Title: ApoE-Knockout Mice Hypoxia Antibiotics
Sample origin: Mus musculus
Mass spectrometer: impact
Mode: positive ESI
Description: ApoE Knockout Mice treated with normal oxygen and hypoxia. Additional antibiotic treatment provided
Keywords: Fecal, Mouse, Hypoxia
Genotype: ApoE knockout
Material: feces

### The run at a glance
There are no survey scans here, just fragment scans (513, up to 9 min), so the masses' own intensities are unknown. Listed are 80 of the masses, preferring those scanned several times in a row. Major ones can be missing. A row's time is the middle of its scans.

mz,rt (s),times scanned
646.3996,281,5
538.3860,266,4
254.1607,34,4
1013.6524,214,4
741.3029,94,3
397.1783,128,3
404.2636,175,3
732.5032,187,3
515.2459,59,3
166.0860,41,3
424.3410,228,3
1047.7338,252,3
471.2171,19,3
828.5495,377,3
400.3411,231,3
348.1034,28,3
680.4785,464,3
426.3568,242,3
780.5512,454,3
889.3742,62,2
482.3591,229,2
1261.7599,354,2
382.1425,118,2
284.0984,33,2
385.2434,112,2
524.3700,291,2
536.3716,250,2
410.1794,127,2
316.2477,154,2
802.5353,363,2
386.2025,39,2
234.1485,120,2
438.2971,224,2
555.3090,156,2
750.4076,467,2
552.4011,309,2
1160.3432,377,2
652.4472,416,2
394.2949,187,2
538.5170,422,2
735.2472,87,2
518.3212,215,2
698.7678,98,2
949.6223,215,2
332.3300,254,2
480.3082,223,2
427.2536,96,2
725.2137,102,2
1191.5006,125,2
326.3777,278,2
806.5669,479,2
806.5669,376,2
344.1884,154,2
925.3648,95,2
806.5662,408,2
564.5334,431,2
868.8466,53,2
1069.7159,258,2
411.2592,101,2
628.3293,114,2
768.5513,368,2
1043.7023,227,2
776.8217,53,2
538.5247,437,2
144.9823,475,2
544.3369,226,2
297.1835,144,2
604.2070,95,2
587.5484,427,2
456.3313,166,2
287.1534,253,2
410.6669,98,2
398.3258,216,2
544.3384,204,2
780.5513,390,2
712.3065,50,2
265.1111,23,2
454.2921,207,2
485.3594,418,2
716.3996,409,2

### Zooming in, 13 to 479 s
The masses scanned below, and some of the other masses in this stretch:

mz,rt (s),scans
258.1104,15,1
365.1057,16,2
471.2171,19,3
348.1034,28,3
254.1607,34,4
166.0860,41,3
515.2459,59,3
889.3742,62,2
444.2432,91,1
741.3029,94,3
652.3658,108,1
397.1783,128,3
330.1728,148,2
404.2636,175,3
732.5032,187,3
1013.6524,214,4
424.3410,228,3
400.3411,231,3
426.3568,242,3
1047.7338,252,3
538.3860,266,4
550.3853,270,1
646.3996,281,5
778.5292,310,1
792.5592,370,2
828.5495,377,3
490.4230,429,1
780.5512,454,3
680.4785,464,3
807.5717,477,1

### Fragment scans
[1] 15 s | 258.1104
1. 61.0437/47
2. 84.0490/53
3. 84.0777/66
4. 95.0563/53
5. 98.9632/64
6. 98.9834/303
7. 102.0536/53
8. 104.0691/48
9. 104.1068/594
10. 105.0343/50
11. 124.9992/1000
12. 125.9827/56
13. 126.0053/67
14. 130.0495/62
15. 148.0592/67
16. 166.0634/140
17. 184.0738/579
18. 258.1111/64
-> Composition C8H21NO6P+; not identified further. Confidence 1.00.
Peak assignments:
258.1111 precursor
130.0495 C5H8NO3+
124.9992 C2H6O4P+
104.1068 C5H14NO+
104.0691 C4H10NO2+
102.0536 C4H8NO2+
98.9834 H4O4P+

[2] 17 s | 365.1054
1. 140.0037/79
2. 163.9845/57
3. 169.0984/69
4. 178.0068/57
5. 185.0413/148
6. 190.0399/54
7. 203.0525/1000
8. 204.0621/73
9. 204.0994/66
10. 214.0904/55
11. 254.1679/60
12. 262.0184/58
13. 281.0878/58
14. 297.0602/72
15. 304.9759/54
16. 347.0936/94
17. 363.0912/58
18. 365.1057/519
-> Composition C12H22NaO11+; not identified further. Confidence 0.97. Class: Organooxygen compounds.
Peak assignments:
365.1057 precursor
347.0936 C12H20NaO10+ (H2O lost)
203.0525 C6H12NaO6+
185.0413 C6H10NaO5+

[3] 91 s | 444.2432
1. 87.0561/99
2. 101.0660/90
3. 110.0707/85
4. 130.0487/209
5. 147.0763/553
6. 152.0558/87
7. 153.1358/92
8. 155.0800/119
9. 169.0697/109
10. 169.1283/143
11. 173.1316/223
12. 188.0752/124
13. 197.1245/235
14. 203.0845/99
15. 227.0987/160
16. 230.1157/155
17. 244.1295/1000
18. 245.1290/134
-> C19H34N5O7+; most likely C19H33N5O7 as [M+H]+. No structure assigned. This scan alone may not settle the call. Confidence 0.83.
Peak assignments:
230.1157 C14H16NO2+
227.0987 C5H15N4O6+
203.0845 C16H11+
197.1245 C5H17N4O4+
173.1316 C13H17+
169.0697 C5H13O6+
155.0800 C7H11N2O2+
152.0558 C5H6N5O+
147.0763 C5H11N2O3+
130.0487 C5H8NO3+
110.0707 C5H8N3+

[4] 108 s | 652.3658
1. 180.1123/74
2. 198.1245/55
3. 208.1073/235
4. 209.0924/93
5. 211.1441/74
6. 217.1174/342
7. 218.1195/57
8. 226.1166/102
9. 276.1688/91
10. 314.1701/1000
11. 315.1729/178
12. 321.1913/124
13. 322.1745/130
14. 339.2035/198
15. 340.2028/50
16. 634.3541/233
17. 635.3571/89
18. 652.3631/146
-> C30H50N7O9+; most likely C30H49N7O9 as [M+H]+. No structure assigned. Confidence 0.98.
Structure candidates for C30H49N7O9 [M+H]+, most likely first:
CC(C)CC(NC(=O)C1CCCN1C(=O)C(N)CCC(N)=O)C(=O)N1CCCC1C(=O)N1CCCC1C(=O)NC(C(=O)O)C(C)O (in silico): 0.08
CCC(C)C(NC(=O)C1CCCN1C(=O)C(N)CCC(N)=O)C(=O)N1CCCC1C(=O)N1CCCC1C(=O)NC(C(=O)O)C(C)O (in silico): 0.04
none of these: 0.88
Peak assignments:
652.3631 precursor
634.3541 C30H48N7O8+ (H2O lost)
340.2028 C25H26N+
276.1688 C15H22N3O2+
211.1441 C11H19N2O2+
209.0924 C10H13N2O3+
208.1073 C10H14N3O2+
180.1123 C9H14N3O+

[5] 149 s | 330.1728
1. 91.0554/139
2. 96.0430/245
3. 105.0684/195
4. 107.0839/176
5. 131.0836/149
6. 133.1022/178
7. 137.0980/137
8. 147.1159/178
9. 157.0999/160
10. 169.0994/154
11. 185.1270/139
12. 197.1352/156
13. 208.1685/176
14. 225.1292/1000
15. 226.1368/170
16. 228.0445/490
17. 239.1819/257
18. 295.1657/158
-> Composition C16H28NO4S+; not identified further. Confidence 0.90.
Peak assignments:
239.1819 C15H27S+ (CHNO4 lost)
228.0445 C10H12O4S+•
225.1292 C13H21OS+
208.1685 C13H22NO+
197.1352 C12H21S+
169.0994 C13H13+
157.0999 C12H13+
147.1159 C11H15+
96.0430 C5H6NO+

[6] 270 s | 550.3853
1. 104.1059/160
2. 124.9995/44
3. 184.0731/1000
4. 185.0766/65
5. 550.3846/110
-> [M+H]+ of LPC 20:1, C28H56NO7P. Confidence 1.00.
Peak assignments:
550.3846 precursor
184.0731 C5H15NO4P+
124.9995 C2H6O4P+
104.1059 C5H14NO+

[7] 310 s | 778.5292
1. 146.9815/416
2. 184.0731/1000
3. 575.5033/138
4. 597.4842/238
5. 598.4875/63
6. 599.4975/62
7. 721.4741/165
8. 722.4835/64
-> Ion formula probably C42H78NNaO8P+. Confidence 0.59.
Peak assignments:
721.4741 C39H71NaO8P+ (C3H7N lost)
146.9815 C2H5NaO4P+

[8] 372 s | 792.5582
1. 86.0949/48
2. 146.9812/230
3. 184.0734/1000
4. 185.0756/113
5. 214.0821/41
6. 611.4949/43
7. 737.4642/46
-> C45H79NO8P+; most likely C45H78NO8P as [M+H]+. No structure assigned. This scan alone may not settle the call. Confidence 0.77.
Peak assignments:
214.0821 C6H17NO5P+
184.0734 C5H15NO4P+

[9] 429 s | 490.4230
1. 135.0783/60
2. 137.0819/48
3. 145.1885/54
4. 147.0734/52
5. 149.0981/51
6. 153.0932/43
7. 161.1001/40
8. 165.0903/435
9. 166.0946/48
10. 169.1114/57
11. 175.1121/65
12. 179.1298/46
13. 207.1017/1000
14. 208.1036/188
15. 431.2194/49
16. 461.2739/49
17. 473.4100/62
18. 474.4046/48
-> Likely alpha-TOCHOPHERYL ACETATE, CC(=O)Oc1c(C)c(C)c2c(c1C)CCC(C)(CCCC(C)CCCC(C)CCCC(C)C)O2 or a close isomer (C31H52O3, [M+NH4]+). Confidence 0.87. Class: Prenol lipids. This scan alone may not settle the call.
Structure candidates for C31H52O3 [M+NH4]+, most likely first:
alpha-TOCHOPHERYL ACETATE, CC(=O)Oc1c(C)c(C)c2c(c1C)CCC(C)(CCCC(C)CCCC(C)CCCC(C)C)O2: 0.23
CC(=O)Oc1c(C)c(C)c2c(c1C)CCC(C)(CCCCC(C)CCCC(C)CCC(C)C)O2: 0.09
CCCCCCCCCCCCCCCCC1(C)CCc2c(C)c(OC(C)=O)c(C)c(C)c2O1: 0.09
CCC(CCCC(C)CCCC(C)C)CCC1(C)CCc2c(C)c(OC(C)=O)c(C)c(C)c2O1: 0.06
CCC(C)CCCC(C)CCCC(C)CCC1(C)CCc2c(C)c(OC(C)=O)c(C)c(C)c2O1: 0.05
none of these: 0.48
Peak assignments:
207.1017 C12H15O3+
175.1121 C12H15O+
165.0903 C10H13O2+

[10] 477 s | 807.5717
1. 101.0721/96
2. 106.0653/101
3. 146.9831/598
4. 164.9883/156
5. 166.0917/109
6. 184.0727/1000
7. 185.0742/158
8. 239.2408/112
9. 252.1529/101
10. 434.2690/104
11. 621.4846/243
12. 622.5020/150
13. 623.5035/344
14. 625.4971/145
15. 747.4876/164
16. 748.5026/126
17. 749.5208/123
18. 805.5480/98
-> Likely the lipid PC 38:6 (C46H80NO8P, [M+H]+). What was isolated is the M+1 isotope of that ion. Confidence 0.73.

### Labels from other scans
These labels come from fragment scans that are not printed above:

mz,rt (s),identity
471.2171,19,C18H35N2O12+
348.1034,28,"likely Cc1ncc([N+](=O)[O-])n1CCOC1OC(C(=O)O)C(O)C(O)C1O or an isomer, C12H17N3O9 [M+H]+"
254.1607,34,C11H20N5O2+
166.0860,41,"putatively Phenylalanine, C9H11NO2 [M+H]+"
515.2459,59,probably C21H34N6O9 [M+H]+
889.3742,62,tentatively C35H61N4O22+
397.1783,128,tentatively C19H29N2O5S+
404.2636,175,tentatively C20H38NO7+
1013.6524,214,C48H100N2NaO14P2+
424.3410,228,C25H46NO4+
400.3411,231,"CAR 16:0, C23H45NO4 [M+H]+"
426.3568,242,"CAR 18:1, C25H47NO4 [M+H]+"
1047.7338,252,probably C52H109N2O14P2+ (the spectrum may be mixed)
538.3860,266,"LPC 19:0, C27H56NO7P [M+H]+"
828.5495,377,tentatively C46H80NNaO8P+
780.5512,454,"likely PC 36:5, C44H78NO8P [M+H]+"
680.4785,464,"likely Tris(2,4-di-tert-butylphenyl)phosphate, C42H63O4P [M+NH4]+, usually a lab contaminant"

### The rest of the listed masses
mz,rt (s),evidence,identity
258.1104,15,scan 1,C8H21NO6P+
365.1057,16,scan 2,C12H22NaO11+
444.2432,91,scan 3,probably C19H33N5O7 [M+H]+
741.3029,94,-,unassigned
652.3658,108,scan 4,probably C30H49N7O9 [M+H]+
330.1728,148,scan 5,C16H28NO4S+
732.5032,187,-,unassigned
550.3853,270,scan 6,"LPC 20:1, C28H56NO7P [M+H]+"
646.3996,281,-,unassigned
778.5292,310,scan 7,tentatively C42H78NNaO8P+
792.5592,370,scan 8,probably C45H78NO8P [M+H]+
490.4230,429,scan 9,"likely alpha-TOCHOPHERYL ACETATE or an isomer, C31H52O3 [M+NH4]+"
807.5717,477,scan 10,perhaps an isotope peak of C46H81NO8P+